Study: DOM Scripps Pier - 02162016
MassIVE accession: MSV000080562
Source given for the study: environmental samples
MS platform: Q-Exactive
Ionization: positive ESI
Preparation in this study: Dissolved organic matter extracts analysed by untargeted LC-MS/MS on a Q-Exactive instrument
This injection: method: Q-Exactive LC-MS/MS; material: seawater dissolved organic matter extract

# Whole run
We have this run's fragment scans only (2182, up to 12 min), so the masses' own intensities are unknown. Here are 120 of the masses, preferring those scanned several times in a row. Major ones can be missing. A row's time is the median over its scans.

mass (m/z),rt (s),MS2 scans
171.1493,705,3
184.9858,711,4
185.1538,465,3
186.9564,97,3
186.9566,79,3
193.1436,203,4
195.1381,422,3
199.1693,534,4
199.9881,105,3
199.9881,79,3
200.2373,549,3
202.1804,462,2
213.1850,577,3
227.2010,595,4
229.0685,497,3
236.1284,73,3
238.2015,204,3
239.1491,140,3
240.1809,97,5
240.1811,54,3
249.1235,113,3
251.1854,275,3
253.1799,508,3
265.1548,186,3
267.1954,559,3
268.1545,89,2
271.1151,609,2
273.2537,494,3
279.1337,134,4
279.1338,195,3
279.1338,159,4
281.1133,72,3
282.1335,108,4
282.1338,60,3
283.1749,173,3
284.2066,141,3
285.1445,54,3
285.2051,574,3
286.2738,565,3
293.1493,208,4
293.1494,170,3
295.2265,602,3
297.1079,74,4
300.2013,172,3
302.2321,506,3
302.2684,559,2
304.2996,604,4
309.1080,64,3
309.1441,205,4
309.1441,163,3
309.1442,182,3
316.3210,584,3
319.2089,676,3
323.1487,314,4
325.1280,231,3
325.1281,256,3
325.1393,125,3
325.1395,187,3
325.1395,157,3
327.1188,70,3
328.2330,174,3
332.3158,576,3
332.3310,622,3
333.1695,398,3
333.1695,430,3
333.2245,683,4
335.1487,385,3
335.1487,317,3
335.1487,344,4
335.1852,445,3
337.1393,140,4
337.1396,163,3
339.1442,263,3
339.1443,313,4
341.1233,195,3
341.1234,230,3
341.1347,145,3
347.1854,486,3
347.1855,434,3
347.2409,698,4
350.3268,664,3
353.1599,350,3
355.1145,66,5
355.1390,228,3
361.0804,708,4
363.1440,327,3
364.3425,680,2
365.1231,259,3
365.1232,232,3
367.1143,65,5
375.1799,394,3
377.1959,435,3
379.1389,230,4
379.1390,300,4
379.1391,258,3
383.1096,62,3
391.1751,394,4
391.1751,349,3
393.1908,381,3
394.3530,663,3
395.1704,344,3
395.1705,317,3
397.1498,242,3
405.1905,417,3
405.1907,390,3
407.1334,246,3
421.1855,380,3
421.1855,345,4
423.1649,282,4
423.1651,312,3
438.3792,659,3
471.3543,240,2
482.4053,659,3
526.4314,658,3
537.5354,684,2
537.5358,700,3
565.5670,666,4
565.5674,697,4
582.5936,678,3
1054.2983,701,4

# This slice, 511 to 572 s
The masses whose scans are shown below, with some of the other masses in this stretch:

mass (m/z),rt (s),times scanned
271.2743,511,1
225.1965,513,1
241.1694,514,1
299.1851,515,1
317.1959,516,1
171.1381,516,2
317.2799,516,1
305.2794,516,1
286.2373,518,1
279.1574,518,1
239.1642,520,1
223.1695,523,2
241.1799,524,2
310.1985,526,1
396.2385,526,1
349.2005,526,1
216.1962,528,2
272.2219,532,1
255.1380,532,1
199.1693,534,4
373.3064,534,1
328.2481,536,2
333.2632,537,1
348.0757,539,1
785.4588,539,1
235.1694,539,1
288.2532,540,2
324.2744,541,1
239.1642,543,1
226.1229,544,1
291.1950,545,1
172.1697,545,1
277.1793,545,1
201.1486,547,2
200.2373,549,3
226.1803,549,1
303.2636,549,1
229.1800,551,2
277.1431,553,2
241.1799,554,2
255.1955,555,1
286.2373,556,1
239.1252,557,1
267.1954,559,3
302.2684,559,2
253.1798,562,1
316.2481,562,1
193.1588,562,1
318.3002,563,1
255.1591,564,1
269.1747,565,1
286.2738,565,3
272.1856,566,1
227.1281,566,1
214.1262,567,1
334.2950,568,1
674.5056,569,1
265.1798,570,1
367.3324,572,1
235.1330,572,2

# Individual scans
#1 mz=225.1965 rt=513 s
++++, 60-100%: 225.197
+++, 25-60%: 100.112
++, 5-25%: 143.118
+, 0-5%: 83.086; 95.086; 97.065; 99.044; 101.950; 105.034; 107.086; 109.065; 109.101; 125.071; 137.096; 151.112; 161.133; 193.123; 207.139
C13H24N2O, seen as [M+H]+; assigned to Dicyclohexylurea, O=C(NC1CCCCC1)NC1CCCCC1. Likely class: Organic carbonic acids and derivatives.
Peak assignments:
  225.197 = C13H25N2O+ (precursor)
  143.118 = C7H15N2O+ from *NC(=O)NC1CCCCC1
  109.065 = C7H9O+
  105.034 = C7H5O+
  100.112 = C6H14N+ from *NC1CCCCC1
  95.086 = C7H11+
  83.086 = C6H11+ from *C1CCCCC1
Chance of each structure for C13H24N2O [M+H]+:
  Dicyclohexylurea, O=C(NC1CCCCC1)NC1CCCCC1 0.93
  not listed 0.07

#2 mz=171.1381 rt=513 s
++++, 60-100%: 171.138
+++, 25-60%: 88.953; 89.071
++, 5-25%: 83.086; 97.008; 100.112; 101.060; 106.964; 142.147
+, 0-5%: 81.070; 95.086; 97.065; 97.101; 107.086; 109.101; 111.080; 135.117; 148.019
C10H19O2+; most likely C10H18O2 as [M+H]+. No structure assigned.

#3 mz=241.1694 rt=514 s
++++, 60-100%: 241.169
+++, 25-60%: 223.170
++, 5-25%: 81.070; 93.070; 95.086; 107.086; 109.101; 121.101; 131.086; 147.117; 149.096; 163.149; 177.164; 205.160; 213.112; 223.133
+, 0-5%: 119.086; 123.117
Low-mass fragments fit 163.149 C12H19+, 147.117 C11H15+, 131.086 C10H11+, 123.117 C9H15+, 121.101 C9H13+, 119.086 C9H11+, 109.101 C8H13+, 107.086 C8H11+, 95.086 C7H11+, 93.070 C7H9+, 81.070 C6H9+. No confident formula. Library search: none.

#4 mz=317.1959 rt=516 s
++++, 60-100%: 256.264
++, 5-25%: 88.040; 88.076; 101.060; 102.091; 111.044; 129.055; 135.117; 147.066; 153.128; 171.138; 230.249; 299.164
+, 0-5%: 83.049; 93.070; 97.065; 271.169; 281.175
C16H29O6+; most likely C16H28O6 as [M+H]+. No structure assigned.

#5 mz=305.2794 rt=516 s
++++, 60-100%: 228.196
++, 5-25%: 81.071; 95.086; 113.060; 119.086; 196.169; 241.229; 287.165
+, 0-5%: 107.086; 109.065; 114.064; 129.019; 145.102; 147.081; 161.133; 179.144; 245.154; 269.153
Low-mass fragments fit 95.086 C7H11+, 81.071 C6H9+. Candidate ion formulas, none certain: C16H37N2O3+ 0.19. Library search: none.

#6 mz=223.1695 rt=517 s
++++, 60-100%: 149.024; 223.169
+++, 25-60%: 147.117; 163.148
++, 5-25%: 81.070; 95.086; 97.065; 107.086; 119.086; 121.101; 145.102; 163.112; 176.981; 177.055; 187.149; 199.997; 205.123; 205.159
Composition C14H23O2+; not identified further.
Peak assignments:
  223.169 = C14H23O2+ (precursor)
  205.159 = C14H21O+ loss of H2O
  187.149 = C14H19+ loss of 2 H2O
  163.148 = C12H19+ loss of C2H4O2
  163.112 = C11H15O+ loss of C3H8O
  147.117 = C11H15+ loss of C3H8O2
  145.102 = C11H13+
  121.101 = C9H13+
  119.086 = C9H11+
  107.086 = C8H11+
  97.065 = C6H9O+
  95.086 = C7H11+
  81.070 = C6H9+

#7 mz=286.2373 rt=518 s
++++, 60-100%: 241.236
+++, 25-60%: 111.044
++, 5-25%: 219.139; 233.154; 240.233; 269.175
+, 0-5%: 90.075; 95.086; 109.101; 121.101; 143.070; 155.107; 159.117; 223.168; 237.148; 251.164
Precursor loses CH2O2 to 240.233. No confident formula. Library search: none.

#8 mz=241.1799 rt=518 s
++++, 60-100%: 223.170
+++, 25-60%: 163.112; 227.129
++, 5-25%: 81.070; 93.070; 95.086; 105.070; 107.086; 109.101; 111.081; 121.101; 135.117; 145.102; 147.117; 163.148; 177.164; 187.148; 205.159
C14H25O3+; most likely C14H24O3 as [M+H]+. No structure assigned.
Peak assignments:
  223.170 = C14H23O2+ loss of H2O
  205.159 = C14H21O+ loss of 2 H2O
  187.148 = C14H19+ loss of 3 H2O
  177.164 = C13H21+ loss of CH2O2 + H2O
  163.148 = C12H19+ loss of C2H6O3
  163.112 = C11H15O+
  147.117 = C11H15+
  145.102 = C11H13+
  135.117 = C10H15+
  121.101 = C9H13+
  111.081 = C7H11O+
  109.101 = C8H13+
  107.086 = C8H11+
  105.070 = C8H9+
  95.086 = C7H11+
  93.070 = C7H9+
  81.070 = C6H9+

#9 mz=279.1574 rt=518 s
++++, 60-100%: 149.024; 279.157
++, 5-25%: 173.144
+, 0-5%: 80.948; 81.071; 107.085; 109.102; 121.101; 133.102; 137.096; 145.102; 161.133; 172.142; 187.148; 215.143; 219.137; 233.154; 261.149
Candidate ion formulas, none certain: C14H24NaO4+ 0.10. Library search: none.

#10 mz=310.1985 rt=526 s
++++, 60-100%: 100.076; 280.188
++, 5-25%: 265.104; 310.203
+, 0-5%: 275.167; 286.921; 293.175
Precursor loses CH2O to 280.188. Low-mass fragments fit 100.076 C5H10NO+. No confident formula. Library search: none.

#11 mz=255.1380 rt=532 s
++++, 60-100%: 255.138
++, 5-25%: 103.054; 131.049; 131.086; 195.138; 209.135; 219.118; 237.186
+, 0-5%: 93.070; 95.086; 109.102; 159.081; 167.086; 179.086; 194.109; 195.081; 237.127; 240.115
C17H19O2+; most likely C17H18O2 as [M+H]+. No structure assigned.
Peak assignments:
  255.138 = C17H19O2+ (precursor)
  240.115 = C16H16O2+•
  237.127 = C17H17O+ loss of H2O
  219.118 = C17H15+ loss of 2 H2O
  195.081 = C14H11O+ loss of C3H8O
  194.109 = C15H14+•
  179.086 = C14H11+ loss of C3H8O2
  167.086 = C13H11+ loss of C4H8O2
  159.081 = C11H11O+ loss of C6H8O
  131.086 = C10H11+
  131.049 = C9H7O+
  109.102 = C8H13+
  103.054 = C8H7+
  95.086 = C7H11+
  93.070 = C7H9+

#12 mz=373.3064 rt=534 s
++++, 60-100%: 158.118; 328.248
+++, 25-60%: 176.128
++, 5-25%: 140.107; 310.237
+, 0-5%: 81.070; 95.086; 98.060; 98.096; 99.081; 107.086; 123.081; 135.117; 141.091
Tentative composition C20H41N2O4+.
Peak assignments:
  328.248 = C18H34NO4+ loss of C2H7N
  310.237 = C18H32NO3+
  176.128 = C8H18NO3+
  158.118 = C8H16NO2+
  140.107 = C8H14NO+

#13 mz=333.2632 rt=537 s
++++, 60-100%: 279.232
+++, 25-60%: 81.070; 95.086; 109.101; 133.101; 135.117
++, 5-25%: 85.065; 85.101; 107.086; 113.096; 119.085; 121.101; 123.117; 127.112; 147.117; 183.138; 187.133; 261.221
Composition C18H37O5+; not identified further. Likely class: Fatty Acyls.
Peak assignments:
  279.232 = C18H31O2+ loss of 3 H2O
  261.221 = C18H29O+
  187.133 = C10H19O3+
  183.138 = C11H19O2+
  147.117 = C11H15+
  135.117 = C10H15+
  133.101 = C10H13+
  127.112 = C8H15O+
  123.117 = C9H15+
  121.101 = C9H13+
  119.085 = C9H11+
  113.096 = C7H13O+
  109.101 = C8H13+
  107.086 = C8H11+
  95.086 = C7H11+
  85.101 = C6H13+
  85.065 = C5H9O+
  81.070 = C6H9+

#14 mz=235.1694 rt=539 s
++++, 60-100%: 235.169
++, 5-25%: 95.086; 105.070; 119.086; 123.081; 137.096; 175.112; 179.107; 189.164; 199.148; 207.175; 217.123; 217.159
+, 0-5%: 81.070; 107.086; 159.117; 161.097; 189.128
[M+H]+ of C15H22O2; best candidate, uncertain: Valerenic acid, CC(=CC1CCC(C)C2CCC(C)=C12)C(=O)O.
Peak assignments:
  235.169 = C15H23O2+ (precursor)
  217.159 = C15H21O+ loss of H2O
  207.175 = C14H23O+ loss of CO
  199.148 = C15H19+ loss of 2 H2O
  189.164 = C14H21+ loss of CH2O2
  189.128 = C13H17O+ loss of C2H6O
  179.107 = C11H15O2+ loss of C4H8
  175.112 = C12H15O+ loss of C3H8O
  161.097 = C11H13O+ loss of C4H10O
  159.117 = C12H15+ loss of C3H8O2
  137.096 = C9H13O+ loss of C6H10O
  123.081 = C8H11O+
  119.086 = C9H11+
  107.086 = C8H11+
  105.070 = C8H9+
  95.086 = C7H11+
  81.070 = C6H9+
Chance of each structure for C15H22O2 [M+H]+:
  Valerenic acid, CC(=CC1CCC(C)C2CCC(C)=C12)C(=O)O 0.61
  Polygodial, CC1(C)CCCC2(C)C(C=O)C(C=O)=CCC12 0.04
  not listed 0.35

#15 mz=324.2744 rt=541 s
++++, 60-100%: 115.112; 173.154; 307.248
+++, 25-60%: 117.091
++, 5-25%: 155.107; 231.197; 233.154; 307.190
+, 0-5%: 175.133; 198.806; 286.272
C16H38NO5+; most likely C16H34O5 as [M+NH4]+. No structure assigned. Likely class: Organooxygen compounds.
Peak assignments:
  307.248 = C16H35O5+ loss of NH3
  231.197 = C13H27O3+
  173.154 = C10H21O2+
  155.107 = C9H15O2+
  117.091 = C6H13O2+
  115.112 = C7H15O+
Chance of each structure for C16H34O5 [M+NH4]+:
  CCCCOCC(C)OCC(C)OCC(C)OCC(C)O 0.45
  3-[3-[3-(3-butoxypropoxy)propoxy]propoxy]propan-1-ol, CCCCOCCCOCCCOCCCOCCCO 0.16
  2-[2-[2-(2-butoxypropoxy)propoxy]propoxy]propan-1-ol, CCCCOC(C)COC(C)COC(C)COC(C)CO 0.04
  not listed 0.35

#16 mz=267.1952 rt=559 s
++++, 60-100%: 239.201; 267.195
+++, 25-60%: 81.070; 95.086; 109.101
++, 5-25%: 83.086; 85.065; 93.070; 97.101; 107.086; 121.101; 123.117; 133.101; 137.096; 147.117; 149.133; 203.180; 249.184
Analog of b-Caryophyllene oxide (C=C1CCC2OC2(C)CCC2C1CC2(C)C); mass difference +46.0055, +CH2O2. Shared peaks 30, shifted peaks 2. Likely C16H26O3, observed as [M+H]+. The formula is firmer than the structure.
Peak assignments:
  267.195 = C16H27O3+ (precursor)
  249.184 = C16H25O2+ loss of H2O
  203.180 = C15H23+ loss of CH2O2 + H2O
  149.133 = C11H17+
  147.117 = C11H15+
  137.096 = C9H13O+
  133.101 = C10H13+
  123.117 = C9H15+
  121.101 = C9H13+
  109.101 = C8H13+
  107.086 = C8H11+
  97.101 = C7H13+
  95.086 = C7H11+
  93.070 = C7H9+
  85.065 = C5H9O+
  83.086 = C6H11+
  81.070 = C6H9+

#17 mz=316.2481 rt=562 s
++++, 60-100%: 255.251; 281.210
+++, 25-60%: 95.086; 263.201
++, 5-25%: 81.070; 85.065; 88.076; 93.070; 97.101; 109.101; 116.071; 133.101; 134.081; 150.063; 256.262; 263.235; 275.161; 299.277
Composition C17H34NO4+; not identified further.

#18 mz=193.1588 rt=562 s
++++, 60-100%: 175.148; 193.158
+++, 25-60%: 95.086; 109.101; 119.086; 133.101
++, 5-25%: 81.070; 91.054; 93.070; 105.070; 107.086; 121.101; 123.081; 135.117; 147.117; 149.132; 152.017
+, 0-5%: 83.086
Composition C13H21O+; not identified further.
Peak assignments:
  193.158 = C13H21O+ (precursor)
  175.148 = C13H19+ loss of H2O
  149.132 = C11H17+ loss of C2H4O
  147.117 = C11H15+ loss of C2H6O
  135.117 = C10H15+ loss of C3H6O
  133.101 = C10H13+ loss of C3H8O
  123.081 = C8H11O+ loss of C5H10
  121.101 = C9H13+ loss of C4H8O
  119.086 = C9H11+ loss of C4H10O
  109.101 = C8H13+ loss of C5H8O
  107.086 = C8H11+ loss of C5H10O
  105.070 = C8H9+ loss of C5H12O
  95.086 = C7H11+ loss of C6H10O
  93.070 = C7H9+
  91.054 = C7H7+
  83.086 = C6H11+
  81.070 = C6H9+

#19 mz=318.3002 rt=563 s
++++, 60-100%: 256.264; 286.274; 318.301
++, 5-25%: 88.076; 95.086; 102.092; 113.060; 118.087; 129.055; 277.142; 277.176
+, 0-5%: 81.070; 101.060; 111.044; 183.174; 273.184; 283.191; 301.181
Composition C18H40NO3+; not identified further.
Peak assignments:
  318.301 = C18H40NO3+ (precursor)
  286.274 = C17H36NO2+ loss of CH4O
  256.264 = C16H34NO+ loss of C2H6O2
  118.087 = C5H12NO2+
  113.060 = C6H9O2+
  102.092 = C5H12NO+
  95.086 = C7H11+
  88.076 = C4H10NO+

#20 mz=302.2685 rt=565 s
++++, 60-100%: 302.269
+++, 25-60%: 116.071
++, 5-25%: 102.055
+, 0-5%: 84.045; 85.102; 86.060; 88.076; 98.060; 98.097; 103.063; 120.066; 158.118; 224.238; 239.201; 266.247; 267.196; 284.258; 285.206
Likely CCCCCCCCCCCCCNC(C(=O)O)C(C)O or a close isomer (C17H35NO3, [M+H]+).
Peak assignments:
  302.269 = C17H36NO3+ (precursor)
  284.258 = C17H34NO2+ loss of H2O
  224.238 = C15H30N+ loss of C2H6O3
  116.071 = C5H10NO2+
  102.055 = C4H8NO2+

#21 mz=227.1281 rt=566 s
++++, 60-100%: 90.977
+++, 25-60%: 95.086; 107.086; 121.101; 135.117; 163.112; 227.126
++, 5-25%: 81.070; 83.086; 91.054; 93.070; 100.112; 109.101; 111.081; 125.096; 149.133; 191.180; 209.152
C12H19O4+; most likely C12H18O4 as [M+H]+. No structure assigned.
Peak assignments:
  227.126 = C12H19O4+ (precursor)
  163.112 = C11H15O+ loss of CH2O2 + H2O
  149.133 = C11H17+ loss of CH2O4
  135.117 = C10H15+ loss of C2H4O4
  125.096 = C8H13O+
  121.101 = C9H13+
  111.081 = C7H11O+
  109.101 = C8H13+
  107.086 = C8H11+
  95.086 = C7H11+
  93.070 = C7H9+
  91.054 = C7H7+
  83.086 = C6H11+
  81.070 = C6H9+

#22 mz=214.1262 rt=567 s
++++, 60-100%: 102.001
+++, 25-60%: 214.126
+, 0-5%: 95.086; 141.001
C11H20NOS+; most likely C11H19NOS as [M+H]+. No structure assigned.
Peak assignments:
  214.126 = C11H20NOS+ (precursor)
  102.001 = C3H4NOS+
Chance of each structure for C11H19NOS [M+H]+:
  Octhilinone, CCCCCCCCn1sccc1=O 0.22
  not listed 0.78

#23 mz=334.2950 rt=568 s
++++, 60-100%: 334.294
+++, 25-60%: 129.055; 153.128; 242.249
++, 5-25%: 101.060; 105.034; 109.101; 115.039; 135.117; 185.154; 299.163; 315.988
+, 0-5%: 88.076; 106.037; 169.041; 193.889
Candidate ion formulas, none certain: C18H40NO4+ 0.73. If C18H40NO4+: peaks explained: 242.249 C15H32NO+, 153.128 C10H17O+, 135.117 C10H15+, 129.055 C6H9O3+, 115.039 C5H7O3+, 109.101 C8H13+, 101.060 C5H9O2+. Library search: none.

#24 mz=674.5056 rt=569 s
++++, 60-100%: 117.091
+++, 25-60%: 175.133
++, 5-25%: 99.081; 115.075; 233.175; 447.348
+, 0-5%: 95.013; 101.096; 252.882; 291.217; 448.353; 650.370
[M+NH4]+ of C33H68O12, probably PPG (11), CC(O)COC(C)COC(C)COC(C)COC(C)COC(C)COC(C)COC(C)COC(C)COC(C)COC(C)CO. Likely class: Organooxygen compounds.
Peak assignments:
  233.175 = C12H25O4+
  175.133 = C9H19O3+
  117.091 = C6H13O2+
  115.075 = C6H11O2+
  99.081 = C6H11O+
Chance of each structure for C33H68O12 [M+NH4]+:
  PPG (11), CC(O)COC(C)COC(C)COC(C)COC(C)COC(C)COC(C)COC(C)COC(C)COC(C)COC(C)CO 0.71
  not listed 0.29

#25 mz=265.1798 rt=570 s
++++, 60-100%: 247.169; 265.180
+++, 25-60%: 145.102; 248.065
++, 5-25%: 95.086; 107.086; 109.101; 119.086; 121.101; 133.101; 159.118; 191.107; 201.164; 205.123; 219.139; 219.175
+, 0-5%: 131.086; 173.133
C16H25O3+; most likely C16H24O3 as [M+H]+. No structure assigned.
Peak assignments:
  265.180 = C16H25O3+ (precursor)
  247.169 = C16H23O2+ loss of H2O
  219.175 = C15H23O+ loss of CH2O2
  219.139 = C14H19O2+ loss of C2H6O
  205.123 = C13H17O2+ loss of C3H8O
  201.164 = C15H21+ loss of CH2O2 + H2O
  191.107 = C12H15O2+ loss of C4H10O
  173.133 = C13H17+ loss of C3H8O3
  159.118 = C12H15+
  145.102 = C11H13+
  133.101 = C10H13+
  131.086 = C10H11+
  121.101 = C9H13+
  119.086 = C9H11+
  109.101 = C8H13+
  107.086 = C8H11+
  95.086 = C7H11+

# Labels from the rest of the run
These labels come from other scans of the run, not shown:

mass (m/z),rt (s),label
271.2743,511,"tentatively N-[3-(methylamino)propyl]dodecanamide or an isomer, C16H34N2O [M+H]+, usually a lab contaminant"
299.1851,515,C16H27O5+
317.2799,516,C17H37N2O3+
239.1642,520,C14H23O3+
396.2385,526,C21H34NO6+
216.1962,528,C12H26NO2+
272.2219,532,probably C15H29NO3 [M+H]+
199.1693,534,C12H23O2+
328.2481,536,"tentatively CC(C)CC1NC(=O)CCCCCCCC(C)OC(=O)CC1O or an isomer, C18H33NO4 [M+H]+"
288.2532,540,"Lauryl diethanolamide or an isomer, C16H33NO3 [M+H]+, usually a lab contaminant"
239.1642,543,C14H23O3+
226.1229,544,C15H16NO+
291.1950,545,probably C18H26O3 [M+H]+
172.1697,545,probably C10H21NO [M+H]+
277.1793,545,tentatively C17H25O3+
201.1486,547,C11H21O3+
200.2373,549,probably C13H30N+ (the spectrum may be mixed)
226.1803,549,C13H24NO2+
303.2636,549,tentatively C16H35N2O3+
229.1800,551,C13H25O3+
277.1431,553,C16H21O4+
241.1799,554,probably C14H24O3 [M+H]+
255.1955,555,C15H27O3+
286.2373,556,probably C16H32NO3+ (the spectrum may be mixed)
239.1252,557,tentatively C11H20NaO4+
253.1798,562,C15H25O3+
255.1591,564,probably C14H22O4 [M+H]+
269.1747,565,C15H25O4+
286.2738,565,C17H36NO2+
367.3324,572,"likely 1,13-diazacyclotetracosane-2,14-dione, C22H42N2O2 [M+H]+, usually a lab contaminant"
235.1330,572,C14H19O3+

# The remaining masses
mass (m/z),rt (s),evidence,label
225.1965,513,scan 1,"Dicyclohexylurea, C13H24N2O [M+H]+, usually a lab contaminant"
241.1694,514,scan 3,not assigned
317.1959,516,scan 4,probably C16H28O6 [M+H]+
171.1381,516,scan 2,probably C10H18O2 [M+H]+
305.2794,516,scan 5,not assigned
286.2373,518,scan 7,not assigned
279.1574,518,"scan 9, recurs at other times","not assigned (perhaps background, or a peak's tail)"
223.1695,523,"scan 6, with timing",probably [M+H-H2O]+ of the molecule that gives 241.1799 (C14H24O3)
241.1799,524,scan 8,probably C14H24O3 [M+H]+
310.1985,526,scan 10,not assigned
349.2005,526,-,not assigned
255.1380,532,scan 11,probably C17H18O2 [M+H]+
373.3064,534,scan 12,tentatively C20H41N2O4+
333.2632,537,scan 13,C18H37O5+
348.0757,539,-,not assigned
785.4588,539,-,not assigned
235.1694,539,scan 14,"tentatively Valerenic acid, C15H22O2 [M+H]+"
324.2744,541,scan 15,probably C16H34O5 [M+NH4]+
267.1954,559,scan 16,probably C16H26O3 [M+H]+
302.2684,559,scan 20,"likely CCCCCCCCCCCCCNC(C(=O)O)C(C)O or an isomer, C17H35NO3 [M+H]+"
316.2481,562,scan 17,probably C17H34NO4+
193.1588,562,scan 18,C13H21O+
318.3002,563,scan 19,C18H40NO3+
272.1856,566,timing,probably [M+NH4]+ of the molecule that gives 255.1591 (C14H22O4)
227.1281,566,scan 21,probably C12H18O4 [M+H]+
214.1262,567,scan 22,probably C11H19NOS [M+H]+
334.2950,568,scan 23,not assigned
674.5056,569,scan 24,"likely PPG (11), C33H68O12 [M+NH4]+, usually a lab contaminant"
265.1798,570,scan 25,probably C16H24O3 [M+H]+

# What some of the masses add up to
- At 524 s, 2 masses probably come from one molecule, C14H24O3: 241.1799 [M+H]+ and 223.1695 [M+H-H2O]+.
- At 564 s, 2 masses probably come from one molecule, C14H22O4: 255.1591 [M+H]+ and 272.1856 [M+NH4]+.